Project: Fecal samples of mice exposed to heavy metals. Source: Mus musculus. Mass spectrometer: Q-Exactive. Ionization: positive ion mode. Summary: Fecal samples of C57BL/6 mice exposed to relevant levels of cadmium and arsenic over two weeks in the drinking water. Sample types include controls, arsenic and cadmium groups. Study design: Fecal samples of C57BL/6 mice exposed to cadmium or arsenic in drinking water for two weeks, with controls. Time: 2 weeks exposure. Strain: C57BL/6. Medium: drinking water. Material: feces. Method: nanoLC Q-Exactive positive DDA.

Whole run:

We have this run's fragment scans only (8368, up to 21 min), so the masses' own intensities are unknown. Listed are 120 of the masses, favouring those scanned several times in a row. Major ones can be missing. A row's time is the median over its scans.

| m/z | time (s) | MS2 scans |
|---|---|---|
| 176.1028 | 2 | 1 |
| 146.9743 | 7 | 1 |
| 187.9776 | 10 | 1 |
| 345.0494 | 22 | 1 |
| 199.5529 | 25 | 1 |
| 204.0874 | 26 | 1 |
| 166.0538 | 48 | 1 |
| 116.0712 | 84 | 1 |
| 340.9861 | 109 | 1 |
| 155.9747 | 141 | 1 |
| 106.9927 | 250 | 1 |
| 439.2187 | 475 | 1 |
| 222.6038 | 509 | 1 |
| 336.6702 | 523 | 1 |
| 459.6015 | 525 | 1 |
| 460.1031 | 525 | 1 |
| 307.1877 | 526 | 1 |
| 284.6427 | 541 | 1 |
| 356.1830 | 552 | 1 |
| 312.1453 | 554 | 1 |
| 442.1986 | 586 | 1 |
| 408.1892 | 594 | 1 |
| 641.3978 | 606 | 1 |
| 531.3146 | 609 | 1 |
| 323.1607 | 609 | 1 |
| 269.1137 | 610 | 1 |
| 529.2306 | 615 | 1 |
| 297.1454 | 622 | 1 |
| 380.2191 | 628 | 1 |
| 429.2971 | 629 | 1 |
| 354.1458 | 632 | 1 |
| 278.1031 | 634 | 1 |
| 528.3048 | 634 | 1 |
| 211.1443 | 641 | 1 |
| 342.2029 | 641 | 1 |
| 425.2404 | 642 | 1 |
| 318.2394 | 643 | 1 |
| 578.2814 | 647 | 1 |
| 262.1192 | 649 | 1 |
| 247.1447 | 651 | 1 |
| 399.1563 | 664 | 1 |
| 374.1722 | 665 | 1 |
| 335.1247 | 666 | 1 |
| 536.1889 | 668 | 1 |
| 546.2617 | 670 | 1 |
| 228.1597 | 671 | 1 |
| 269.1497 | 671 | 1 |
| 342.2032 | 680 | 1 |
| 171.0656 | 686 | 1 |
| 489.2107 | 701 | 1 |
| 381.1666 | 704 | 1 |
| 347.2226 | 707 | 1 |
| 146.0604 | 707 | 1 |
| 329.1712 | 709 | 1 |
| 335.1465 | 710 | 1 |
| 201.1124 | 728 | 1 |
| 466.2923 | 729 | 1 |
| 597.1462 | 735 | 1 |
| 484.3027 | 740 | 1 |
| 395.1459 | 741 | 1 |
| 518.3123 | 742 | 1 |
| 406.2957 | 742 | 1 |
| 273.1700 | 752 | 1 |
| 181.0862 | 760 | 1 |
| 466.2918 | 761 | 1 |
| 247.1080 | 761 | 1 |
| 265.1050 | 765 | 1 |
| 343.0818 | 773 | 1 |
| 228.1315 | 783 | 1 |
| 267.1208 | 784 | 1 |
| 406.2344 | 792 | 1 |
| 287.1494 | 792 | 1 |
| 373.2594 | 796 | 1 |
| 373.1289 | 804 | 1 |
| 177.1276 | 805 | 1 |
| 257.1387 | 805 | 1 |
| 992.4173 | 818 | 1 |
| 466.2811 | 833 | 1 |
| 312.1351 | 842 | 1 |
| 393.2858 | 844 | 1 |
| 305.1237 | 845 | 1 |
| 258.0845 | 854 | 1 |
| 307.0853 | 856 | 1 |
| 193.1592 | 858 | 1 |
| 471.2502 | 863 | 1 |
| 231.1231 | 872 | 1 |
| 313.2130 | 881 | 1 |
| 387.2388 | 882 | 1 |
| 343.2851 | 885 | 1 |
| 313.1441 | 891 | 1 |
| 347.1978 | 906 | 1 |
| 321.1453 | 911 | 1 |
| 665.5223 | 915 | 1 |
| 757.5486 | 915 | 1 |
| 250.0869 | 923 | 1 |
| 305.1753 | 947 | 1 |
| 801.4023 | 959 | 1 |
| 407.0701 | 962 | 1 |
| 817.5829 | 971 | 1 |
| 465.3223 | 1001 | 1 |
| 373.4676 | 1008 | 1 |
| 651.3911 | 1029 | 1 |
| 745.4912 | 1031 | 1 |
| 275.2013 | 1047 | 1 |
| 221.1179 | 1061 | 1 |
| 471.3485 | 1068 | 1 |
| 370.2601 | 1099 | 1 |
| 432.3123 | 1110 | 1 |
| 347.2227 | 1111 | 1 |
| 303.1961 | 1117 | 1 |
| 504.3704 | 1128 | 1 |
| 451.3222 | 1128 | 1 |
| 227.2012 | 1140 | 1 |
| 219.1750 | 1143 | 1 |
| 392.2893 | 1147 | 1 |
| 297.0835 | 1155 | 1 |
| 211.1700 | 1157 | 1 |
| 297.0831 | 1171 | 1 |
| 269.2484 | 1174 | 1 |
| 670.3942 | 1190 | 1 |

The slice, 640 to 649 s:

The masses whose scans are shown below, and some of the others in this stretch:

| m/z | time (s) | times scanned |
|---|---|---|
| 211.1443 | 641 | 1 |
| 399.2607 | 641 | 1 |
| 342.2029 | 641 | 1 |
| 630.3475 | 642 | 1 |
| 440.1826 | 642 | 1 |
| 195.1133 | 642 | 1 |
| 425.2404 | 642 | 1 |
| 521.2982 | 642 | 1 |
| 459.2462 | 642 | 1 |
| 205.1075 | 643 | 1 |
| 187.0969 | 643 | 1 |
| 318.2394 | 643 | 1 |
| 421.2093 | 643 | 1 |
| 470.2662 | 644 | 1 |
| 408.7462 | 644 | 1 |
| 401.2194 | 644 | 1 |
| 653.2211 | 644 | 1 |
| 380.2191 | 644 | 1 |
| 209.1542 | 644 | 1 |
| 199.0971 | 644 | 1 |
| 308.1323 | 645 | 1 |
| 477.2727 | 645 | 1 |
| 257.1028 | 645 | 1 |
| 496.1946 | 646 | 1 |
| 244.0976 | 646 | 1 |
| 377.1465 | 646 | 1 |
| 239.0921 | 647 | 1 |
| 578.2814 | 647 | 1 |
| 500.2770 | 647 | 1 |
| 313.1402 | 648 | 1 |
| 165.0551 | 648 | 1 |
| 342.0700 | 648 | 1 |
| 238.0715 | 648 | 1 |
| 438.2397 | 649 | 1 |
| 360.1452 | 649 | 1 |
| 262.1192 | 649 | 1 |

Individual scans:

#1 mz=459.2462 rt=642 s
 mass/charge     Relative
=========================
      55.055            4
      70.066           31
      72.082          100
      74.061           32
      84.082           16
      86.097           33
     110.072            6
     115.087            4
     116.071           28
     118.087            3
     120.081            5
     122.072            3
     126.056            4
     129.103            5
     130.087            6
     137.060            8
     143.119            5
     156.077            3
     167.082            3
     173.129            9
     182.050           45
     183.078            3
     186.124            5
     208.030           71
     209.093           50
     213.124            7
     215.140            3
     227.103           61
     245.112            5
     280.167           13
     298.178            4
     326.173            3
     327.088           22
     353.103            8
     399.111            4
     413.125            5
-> Ion C20H35N4O8+, likely [M+H]+ of C20H34N4O8; structure open.
Candidates for C20H34N4O8 [M+H]+, with the chance of each: CC(=O)NC(C(=O)NC(C(=O)NC(C(=O)N1CCCC1C(=O)O)C(C)C)C(C)O)C(C)O (in silico): 18% | not listed: 82%
Annotated peaks: 70.066 C4H8N+ | 72.082 C4H10N+ | 74.061 C3H8NO+ | 84.082 C5H10N+ | 86.097 C5H12N+ | 110.072 C5H8N3+ | 115.087 C5H11N2O+ | 116.071 C5H10NO2+ | 120.081 C8H10N+ | 129.103 C6H13N2O+ | 130.087 C6H12NO2+ | 137.060 C8H9O2+ | 143.119 C7H15N2O+ | 173.129 C8H17N2O2+ | 186.124 C8H16N3O2+ | 209.093 C10H13N2O3+ | 213.124 C10H17N2O3+ | 227.103 C10H15N2O4+ | 280.167 C14H22N3O3+ | 298.178 C14H24N3O4+

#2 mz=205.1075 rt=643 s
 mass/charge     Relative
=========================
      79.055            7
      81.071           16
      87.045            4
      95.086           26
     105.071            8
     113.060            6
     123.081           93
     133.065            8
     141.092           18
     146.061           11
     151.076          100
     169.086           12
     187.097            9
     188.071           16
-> Ion C9H17O5+, likely [M+H]+ of C9H16O5; structure open.
Annotated peaks: 79.055 C6H7+ | 81.071 C6H9+ | 95.086 C7H11+ | 105.071 C8H9+ | 113.060 C6H9O2+ loss of C3H8O3 | 123.081 C8H11O+ | 133.065 C9H9O+ | 141.092 C8H13O2+ loss of CH2O2 + H2O | 151.076 C9H11O2+ loss of 3 H2O | 169.086 C9H13O3+ loss of 2 H2O | 187.097 C9H15O4+ loss of H2O

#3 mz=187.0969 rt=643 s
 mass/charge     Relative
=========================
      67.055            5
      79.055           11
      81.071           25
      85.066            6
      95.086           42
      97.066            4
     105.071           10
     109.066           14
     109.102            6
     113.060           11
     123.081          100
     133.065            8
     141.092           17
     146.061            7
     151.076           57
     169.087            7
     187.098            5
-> Comes out with scan 2, and together they fit one molecule, C9H16O5, as [M+H]+ there and [M+H-H2O]+ here. So this ion is probably C9H15O4+.
Annotated peaks: 67.055 C5H7+ | 79.055 C6H7+ | 81.071 C6H9+ | 85.066 C5H9O+ | 95.086 C7H11+ loss of C2H4O4 | 105.071 C8H9+ | 109.066 C7H9O+ loss of C2H6O3 | 109.102 C8H13+ loss of CH2O4 | 113.060 C6H9O2+ loss of C3H6O2 | 123.081 C8H11O+ loss of CH2O2 + H2O | 133.065 C9H9O+ loss of 3 H2O | 141.092 C8H13O2+ loss of CH2O2 | 151.076 C9H11O2+ loss of 2 H2O | 169.087 C9H13O3+ loss of H2O | 187.098 precursor

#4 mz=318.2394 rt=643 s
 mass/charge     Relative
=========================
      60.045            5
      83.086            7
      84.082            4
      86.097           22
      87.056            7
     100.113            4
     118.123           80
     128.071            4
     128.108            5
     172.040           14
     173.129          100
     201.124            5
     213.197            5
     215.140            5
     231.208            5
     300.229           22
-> Ion C15H32N3O4+, likely [M+H]+ of C15H31N3O4; structure open.
Annotated peaks: 60.045 C2H6NO+ | 83.086 C6H11+ | 84.082 C5H10N+ | 86.097 C5H12N+ | 87.056 C3H7N2O+ | 100.113 C6H14N+ | 118.123 C6H16NO+ | 128.108 C7H14NO+ | 173.129 C8H17N2O2+ | 201.124 C9H17N2O3+ | 213.197 C12H25N2O+ | 215.140 C10H19N2O3+ | 231.208 C12H27N2O2+ loss of C3H5NO2 | 300.229 C15H30N3O3+ loss of H2O

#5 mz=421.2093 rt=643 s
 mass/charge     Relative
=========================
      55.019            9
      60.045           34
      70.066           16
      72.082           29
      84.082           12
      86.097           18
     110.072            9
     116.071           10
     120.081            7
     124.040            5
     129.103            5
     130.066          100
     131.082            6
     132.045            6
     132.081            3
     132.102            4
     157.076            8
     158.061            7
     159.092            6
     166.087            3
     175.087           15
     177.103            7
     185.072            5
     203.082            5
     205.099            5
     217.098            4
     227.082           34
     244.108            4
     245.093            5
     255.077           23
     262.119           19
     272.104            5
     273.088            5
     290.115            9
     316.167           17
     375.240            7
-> Small ions: 159.092 C10H11N2+, 157.076 C10H9N2+, 131.082 C5H11N2O2+, 130.066 C9H8N+, 129.103 C6H13N2O+, 124.040 C6H6NO2+, 120.081 C8H10N+, 116.071 C5H10NO2+, 110.072 C5H8N3+, 86.097 C5H12N+, 84.082 C5H10N+, 72.082 C4H10N+, 70.066 C4H8N+, 60.045 C2H6NO+, 55.019 C3H3O+. Often a marker: 130.066 (indole methylene), 86.097 (leucine or isoleucine immonium), 70.066 (proline immonium); isomers are possible. Formula candidates: C20H29N4O6+, score 0.25.

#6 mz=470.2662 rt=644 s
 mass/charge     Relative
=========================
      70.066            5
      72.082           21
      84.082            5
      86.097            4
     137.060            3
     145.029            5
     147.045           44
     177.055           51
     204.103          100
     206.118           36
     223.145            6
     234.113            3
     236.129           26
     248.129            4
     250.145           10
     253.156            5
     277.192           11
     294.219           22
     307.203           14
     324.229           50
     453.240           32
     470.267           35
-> Ion formula C26H36N3O5+; adduct and structure open.
Annotated peaks: 70.066 C4H8N+ | 72.082 C4H10N+ | 84.082 C5H10N+ | 145.029 C9H5O2+ | 147.045 C9H7O2+ | 177.055 C10H9O3+ | 204.103 C12H14NO2+ | 206.118 C12H16NO2+ | 223.145 C12H19N2O2+ | 236.129 C13H18NO3+ | 250.145 C14H20NO3+ | 253.156 C13H21N2O3+ | 277.192 C16H25N2O2+ | 294.219 C16H28N3O2+ | 307.203 C17H27N2O3+ | 324.229 C17H30N3O3+ | 453.240 C26H33N2O5+ loss of NH3 | 470.267 precursor

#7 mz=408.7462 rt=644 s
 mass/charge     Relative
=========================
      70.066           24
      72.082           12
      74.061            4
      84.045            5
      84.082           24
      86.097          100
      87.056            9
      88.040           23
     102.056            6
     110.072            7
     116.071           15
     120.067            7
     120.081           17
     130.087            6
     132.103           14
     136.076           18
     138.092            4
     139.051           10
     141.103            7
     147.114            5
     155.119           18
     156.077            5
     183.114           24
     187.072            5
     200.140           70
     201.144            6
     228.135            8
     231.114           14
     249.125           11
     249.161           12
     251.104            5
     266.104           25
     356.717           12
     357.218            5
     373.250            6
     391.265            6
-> Small ions: 139.051 C6H7N2O2+, 136.076 C8H10NO+, 132.103 C6H14NO2+, 120.081 C8H10N+, 120.067 C4H10NO3+, 116.071 C5H10NO2+, 102.056 C4H8NO2+, 88.040 C3H6NO2+, 87.056 C3H7N2O+, 86.097 C5H12N+, 84.082 C5H10N+, 72.082 C4H10N+, 70.066 C4H8N+. Often a marker: 136.076 (tyrosine immonium), 120.081 (phenylalanine immonium), 86.097 (leucine or isoleucine immonium); isomers are possible.

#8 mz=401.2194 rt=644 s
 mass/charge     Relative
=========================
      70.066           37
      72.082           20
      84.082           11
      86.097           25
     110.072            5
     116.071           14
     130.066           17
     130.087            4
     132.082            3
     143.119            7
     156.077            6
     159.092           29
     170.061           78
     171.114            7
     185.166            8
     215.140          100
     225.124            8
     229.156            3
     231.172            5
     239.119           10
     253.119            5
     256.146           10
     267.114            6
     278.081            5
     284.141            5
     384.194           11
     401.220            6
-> Ion C21H29N4O4+, likely [M+H]+ of C21H28N4O4; structure open.
Candidates for C21H28N4O4 [M+H]+, with the chance of each: CC(C)C(NC(=O)C1CCCN1C(=O)C(N)Cc1c[nH]c2ccccc12)C(=O)O: 43% | CC(C)C(NC(=O)C(N)Cc1c[nH]c2ccccc12)C(=O)N1CCCC1C(=O)O: 3% | not listed: 54%
Annotated peaks: 70.066 C4H8N+ | 72.082 C4H10N+ | 84.082 C5H10N+ | 86.097 C5H12N+ | 110.072 C5H8N3+ | 116.071 C5H10NO2+ | 130.066 C9H8N+ | 143.119 C7H15N2O+ | 156.077 C6H10N3O2+ | 159.092 C10H11N2+ | 170.061 C11H8NO+ | 171.114 C8H15N2O2+ | 185.166 C10H21N2O+ | 215.140 C10H19N2O3+ | 225.124 C11H17N2O3+ | 231.172 C11H23N2O3+ | 239.119 C15H15N2O+ | 253.119 C12H17N2O4+ | 256.146 C15H18N3O+ | 267.114 C16H15N2O2+ | 284.141 C16H18N3O2+ | 384.194 C21H26N3O4+ loss of NH3 | 401.220 precursor

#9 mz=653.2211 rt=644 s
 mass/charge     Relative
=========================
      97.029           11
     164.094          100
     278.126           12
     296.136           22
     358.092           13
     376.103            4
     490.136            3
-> [M+H]+ of C24H33N10O10P; a weak lead is CN(C)c1ncnc2c1ncn2C1OC(COP(=O)(O)OCC2OC(n3cnc4c(N(C)C)ncnc43)C(O)C2O)C(O)C1O or something close to it. Likely class: Purine nucleotides.
Candidates for C24H33N10O10P [M+H]+, with the chance of each: CN(C)c1ncnc2c1ncn2C1OC(COP(=O)(O)OCC2OC(n3cnc4c(N(C)C)ncnc43)C(O)C2O)C(O)C1O: 35% | CN(C)c1ncnc2c1ncn2C1OC(COP(=O)(O)OC2C(CO)OC(n3cnc4c(N(C)C)ncnc43)C2O)C(O)C1O (in silico): 5% | CN(C)c1ncnc2c1ncn2C1OC(COP(=O)(O)OC2C(O)C(CO)OC2n2cnc3c(N(C)C)ncnc32)C(O)C1O (in silico): 5% | not listed: 55%
Annotated peaks: 97.029 C5H5O2+

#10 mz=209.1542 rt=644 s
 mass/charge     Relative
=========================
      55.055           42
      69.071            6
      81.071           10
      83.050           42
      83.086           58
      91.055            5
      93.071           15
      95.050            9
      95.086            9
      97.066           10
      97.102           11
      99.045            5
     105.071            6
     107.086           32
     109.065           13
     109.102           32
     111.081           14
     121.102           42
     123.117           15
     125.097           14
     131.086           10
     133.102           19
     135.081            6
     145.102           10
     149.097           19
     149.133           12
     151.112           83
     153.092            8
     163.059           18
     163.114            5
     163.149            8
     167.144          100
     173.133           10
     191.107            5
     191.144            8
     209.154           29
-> Ion formula C13H21O2+; adduct and structure open.
Annotated peaks: 55.055 C4H7+ | 69.071 C5H9+ | 81.071 C6H9+ | 83.050 C5H7O+ | 83.086 C6H11+ | 91.055 C7H7+ | 93.071 C7H9+ | 95.050 C6H7O+ | 95.086 C7H11+ | 97.066 C6H9O+ | 97.102 C7H13+ | 99.045 C5H7O2+ | 105.071 C8H9+ | 107.086 C8H11+ | 109.065 C7H9O+ | 109.102 C8H13+ | 111.081 C7H11O+ loss of C6H10O | 121.102 C9H13+ loss of C4H8O2 | 123.117 C9H15+ loss of C4H6O2 | 125.097 C8H13O+ loss of C5H8O | 131.086 C10H11+ | 133.102 C10H13+ loss of C3H8O2 | 135.081 C9H11O+ loss of C4H10O | 145.102 C11H13+ | 149.097 C10H13O+ loss of C3H8O | 149.133 C11H17+ loss of C2H4O2 | 151.112 C10H15O+ loss of C3H6O | 153.092 C9H13O2+ loss of C4H8 | 163.114 C11H15O+ loss of C2H6O | 163.149 C12H19+ loss of CH2O2 | 167.144 C11H19O+ loss of C2H2O | 173.133 C13H17+ loss of 2 H2O | 191.144 C13H19O+ loss of H2O | 209.154 precursor

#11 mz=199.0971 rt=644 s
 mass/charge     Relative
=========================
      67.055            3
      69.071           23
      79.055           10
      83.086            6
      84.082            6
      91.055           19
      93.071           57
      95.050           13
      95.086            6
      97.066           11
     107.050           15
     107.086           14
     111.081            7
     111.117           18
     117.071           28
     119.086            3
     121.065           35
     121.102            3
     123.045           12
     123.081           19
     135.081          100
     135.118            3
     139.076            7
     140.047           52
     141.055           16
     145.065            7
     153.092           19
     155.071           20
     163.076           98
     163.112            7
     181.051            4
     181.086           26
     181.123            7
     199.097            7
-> Ion C10H15O4+, likely [M+H]+ of C10H14O4; structure open.
Annotated peaks: 69.071 C5H9+ | 79.055 C6H7+ | 83.086 C6H11+ | 91.055 C7H7+ | 93.071 C7H9+ | 95.050 C6H7O+ | 95.086 C7H11+ | 97.066 C6H9O+ | 107.050 C7H7O+ loss of C3H8O3 | 107.086 C8H11+ loss of C2H4O4 | 111.081 C7H11O+ loss of C3H4O3 | 111.117 C8H15+ loss of C2O4 | 117.071 C9H9+ | 121.065 C8H9O+ loss of C2H6O3 | 123.045 C7H7O2+ loss of C3H8O2 | 123.081 C8H11O+ loss of C2H4O3 | 135.081 C9H11O+ loss of CH2O2 + H2O | 139.076 C8H11O2+ loss of C2H4O2 | 140.047 C7H8O3+• | 141.055 C7H9O3+ loss of C3H6O | 145.065 C10H9O+ loss of 3 H2O | 153.092 C9H13O2+ loss of CH2O2 | 155.071 C8H11O3+ loss of C2H4O | 163.076 C10H11O2+ loss of 2 H2O | 181.086 C10H13O3+ loss of H2O | 199.097 precursor

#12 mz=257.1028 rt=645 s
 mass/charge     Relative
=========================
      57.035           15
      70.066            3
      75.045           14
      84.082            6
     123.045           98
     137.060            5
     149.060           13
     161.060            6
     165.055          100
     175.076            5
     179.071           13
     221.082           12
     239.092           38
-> Ion C12H17O6+, likely [M+H]+ of C12H16O6; structure open.
Annotated peaks: 57.035 C3H5O+ | 75.045 C3H7O2+ | 123.045 C7H7O2+ | 137.060 C8H9O2+ | 149.060 C9H9O2+ | 161.060 C10H9O2+ | 165.055 C9H9O3+ loss of C3H8O3 | 175.076 C11H11O2+ | 179.071 C10H11O3+ loss of C2H6O3 | 221.082 C12H13O4+ loss of 2 H2O | 239.092 C12H15O5+ loss of H2O

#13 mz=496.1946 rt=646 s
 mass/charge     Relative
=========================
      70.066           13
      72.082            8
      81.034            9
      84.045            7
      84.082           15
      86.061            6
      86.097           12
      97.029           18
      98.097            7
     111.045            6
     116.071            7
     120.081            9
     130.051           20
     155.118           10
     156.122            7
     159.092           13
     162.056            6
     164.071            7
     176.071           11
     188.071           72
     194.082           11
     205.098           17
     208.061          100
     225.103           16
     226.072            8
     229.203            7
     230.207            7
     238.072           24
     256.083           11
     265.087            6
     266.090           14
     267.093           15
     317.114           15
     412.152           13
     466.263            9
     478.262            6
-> Ion C22H30N3O10+, likely [M+H]+ of C22H29N3O10; structure open. Likely class: Carboxylic acids and derivatives.
Candidates for C22H29N3O10 [M+H]+, with the chance of each: O=C(CCC(NCC(=O)C(O)C(O)C(O)CO)C(=O)O)NC(Cc1c[nH]c2ccccc12)C(=O)O (in silico): 9% | O=C(CCC(NCC1(O)OC(CO)C(O)C1O)C(=O)O)NC(Cc1c[nH]c2ccccc12)C(=O)O (in silico): 4% | not listed: 87%
Annotated peaks: 70.066 C4H8N+ | 72.082 C4H10N+ | 81.034 C5H5O+ | 84.045 C4H6NO+ | 84.082 C5H10N+ | 86.061 C4H8NO+ | 86.097 C5H12N+ | 97.029 C5H5O2+ | 98.097 C6H12N+ | 111.045 C6H7O2+ | 116.071 C5H10NO2+ | 120.081 C8H10N+ | 130.051 C5H8NO3+ | 155.118 C8H15N2O+ | 159.092 C10H11N2+ | 162.056 C9H8NO2+ | 164.071 C9H10NO2+ | 176.071 C10H10NO2+ | 188.071 C11H10NO2+ | 194.082 C10H12NO3+ | 205.098 C11H13N2O2+ | 208.061 C10H10NO4+ | 225.103 C14H13N2O+ | 226.072 C10H12NO5+ | 238.072 C11H12NO5+ | 256.083 C11H14NO6+ | 265.087 C17H13O3+ | 266.090 C12H14N2O5+• | 267.093 C19H11N2+ | 317.114 C16H17N2O5+ | 412.152 C21H22N3O6+

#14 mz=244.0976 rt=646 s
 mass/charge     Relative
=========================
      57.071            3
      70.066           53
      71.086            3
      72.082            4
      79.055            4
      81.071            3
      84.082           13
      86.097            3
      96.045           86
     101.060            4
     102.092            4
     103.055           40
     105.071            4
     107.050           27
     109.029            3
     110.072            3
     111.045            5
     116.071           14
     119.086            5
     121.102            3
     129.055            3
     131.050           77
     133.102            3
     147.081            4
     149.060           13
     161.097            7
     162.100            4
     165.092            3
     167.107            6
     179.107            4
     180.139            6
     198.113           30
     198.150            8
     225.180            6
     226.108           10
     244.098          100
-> Ion formula C14H14NO3+; adduct and structure open.
Annotated peaks: 70.066 C4H8N+ | 79.055 C6H7+ | 96.045 C5H6NO+ | 101.060 C5H9O2+ | 103.055 C8H7+ | 105.071 C8H9+ | 107.050 C7H7O+ | 111.045 C6H7O2+ | 119.086 C9H11+ | 131.050 C9H7O+ | 147.081 C10H11O+ loss of C4H3NO2 | 149.060 C9H9O2+ loss of C5H5NO | 161.097 C11H13O+ loss of C3HNO2 | 244.098 precursor

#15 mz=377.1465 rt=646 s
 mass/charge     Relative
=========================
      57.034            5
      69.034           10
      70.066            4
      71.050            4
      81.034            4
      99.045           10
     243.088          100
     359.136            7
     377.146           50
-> [M+H]+ of Riboflavin (C17H20N4O6); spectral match. Cc1cc2nc3c(=O)[nH]c(=O)nc-3n(CC(O)C(O)C(O)CO)c2cc1C Regioisomers cannot be ruled out by MS2. Compound class: Organoheterocyclic compounds / Pteridines and derivatives.
Annotated peaks: 57.034 C3H5O+ | 69.034 C4H5O+ | 71.050 C4H7O+ | 81.034 C5H5O+ | 99.045 C5H7O2+ | 359.136 C17H19N4O5+ loss of H2O | 377.146 precursor

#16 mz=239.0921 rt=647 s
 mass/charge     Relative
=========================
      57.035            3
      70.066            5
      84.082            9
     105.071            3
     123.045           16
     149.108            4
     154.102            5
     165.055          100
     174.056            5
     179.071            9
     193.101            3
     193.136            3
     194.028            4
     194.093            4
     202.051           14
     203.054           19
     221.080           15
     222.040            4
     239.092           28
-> Appears at about the same time as scan 12, and together they fit one molecule, C12H16O6, as [M+H]+ there and [M+H-H2O]+ here. So this ion is probably C12H15O5+.
Annotated peaks: 123.045 C7H7O2+ | 165.055 C9H9O3+ loss of C3H6O2 | 179.071 C10H11O3+ loss of C2H4O2 | 239.092 precursor

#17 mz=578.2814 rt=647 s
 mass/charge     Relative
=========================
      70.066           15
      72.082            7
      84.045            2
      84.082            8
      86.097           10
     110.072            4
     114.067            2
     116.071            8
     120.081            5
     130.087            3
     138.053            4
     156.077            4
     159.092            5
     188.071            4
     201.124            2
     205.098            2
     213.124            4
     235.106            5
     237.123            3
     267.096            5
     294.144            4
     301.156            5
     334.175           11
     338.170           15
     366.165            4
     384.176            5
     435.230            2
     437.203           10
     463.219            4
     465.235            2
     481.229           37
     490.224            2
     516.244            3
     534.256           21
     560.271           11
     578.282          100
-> Ion C25H41N5NaO9+, likely [M+Na]+ of C25H41N5O9; structure open. Likely class: Polypeptides.
Annotated peaks: 70.066 C4H8N+ | 72.082 C4H10N+ | 84.045 C4H6NO+ | 84.082 C5H10N+ | 86.097 C5H12N+ | 110.072 C5H8N3+ | 114.067 C4H8N3O+ | 116.071 C5H10NO2+ | 120.081 C8H10N+ | 130.087 C6H12NO2+ | 138.053 C5H9NNaO2+ | 156.077 C6H10N3O2+ | 159.092 C10H11N2+ | 188.071 C11H10NO2+ | 201.124 C9H17N2O3+ | 205.098 C11H13N2O2+ | 213.124 C10H17N2O3+ | 237.123 C10H18N2NaO3+ | 301.156 C17H21N2O3+ | 437.203 C18H30N4NaO7+ | 463.219 C20H32N4NaO7+ | 481.229 C20H34N4NaO8+ loss of C5H7NO | 516.244 C23H35N5NaO7+ loss of C2H6O2 | 534.256 C23H37N5NaO8+ loss of C2H4O | 560.271 C25H39N5NaO8+ loss of H2O | 578.282 precursor

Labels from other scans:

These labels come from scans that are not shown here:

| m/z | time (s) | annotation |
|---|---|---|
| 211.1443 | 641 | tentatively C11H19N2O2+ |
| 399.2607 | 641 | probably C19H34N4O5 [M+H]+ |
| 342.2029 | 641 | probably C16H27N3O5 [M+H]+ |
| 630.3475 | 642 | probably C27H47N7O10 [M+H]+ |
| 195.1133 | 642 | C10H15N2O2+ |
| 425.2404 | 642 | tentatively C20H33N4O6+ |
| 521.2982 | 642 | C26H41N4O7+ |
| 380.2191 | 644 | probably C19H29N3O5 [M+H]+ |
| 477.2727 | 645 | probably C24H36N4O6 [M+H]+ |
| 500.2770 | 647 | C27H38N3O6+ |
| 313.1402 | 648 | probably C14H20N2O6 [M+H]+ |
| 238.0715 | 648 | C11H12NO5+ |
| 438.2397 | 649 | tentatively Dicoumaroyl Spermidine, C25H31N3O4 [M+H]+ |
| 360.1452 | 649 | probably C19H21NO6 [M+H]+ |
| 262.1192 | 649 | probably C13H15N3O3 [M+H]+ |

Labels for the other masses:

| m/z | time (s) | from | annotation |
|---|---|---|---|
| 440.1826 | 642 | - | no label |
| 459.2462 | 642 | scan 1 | probably C20H34N4O8 [M+H]+ |
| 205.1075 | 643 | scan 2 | probably C9H16O5 [M+H]+ |
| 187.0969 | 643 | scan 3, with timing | probably [M+H-H2O]+ of the molecule that gives 205.1075 (C9H16O5) |
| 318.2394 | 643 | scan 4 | probably C15H31N3O4 [M+H]+ |
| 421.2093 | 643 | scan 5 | no label |
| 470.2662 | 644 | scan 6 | C26H36N3O5+ |
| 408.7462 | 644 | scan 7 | no label |
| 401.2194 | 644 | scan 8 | probably C21H28N4O4 [M+H]+ |
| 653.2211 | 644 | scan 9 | tentatively CN(C)c1ncnc2c1ncn2C1OC(COP(=O)(O)OCC2OC(n3cnc4c(N(C)C)ncnc43)C(O)C2O)C(O)C1O or an isomer, C24H33N10O10P [M+H]+ |
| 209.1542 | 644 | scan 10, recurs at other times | C13H21O2+ (perhaps background, or a peak's tail) |
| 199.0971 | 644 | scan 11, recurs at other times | probably C10H14O4 [M+H]+ (perhaps background, or a peak's tail) |
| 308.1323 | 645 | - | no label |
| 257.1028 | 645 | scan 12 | probably C12H16O6 [M+H]+ |
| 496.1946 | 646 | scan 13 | probably C22H29N3O10 [M+H]+ |
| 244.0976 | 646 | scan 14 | C14H14NO3+ |
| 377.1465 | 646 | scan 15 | putatively Riboflavin, C17H20N4O6 [M+H]+ |
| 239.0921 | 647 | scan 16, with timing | probably [M+H-H2O]+ of the molecule that gives 257.1028 (C12H16O6) |
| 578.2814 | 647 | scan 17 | probably C25H41N5O9 [M+Na]+ |
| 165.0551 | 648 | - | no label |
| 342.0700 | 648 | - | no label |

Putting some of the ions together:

- At 643 s, 2 masses probably come from one molecule, C9H16O5: 205.1075 [M+H]+ and 187.0969 [M+H-H2O]+.
- At 645 s, 2 masses probably come from one molecule, C12H16O6: 257.1028 [M+H]+ and 239.0921 [M+H-H2O]+.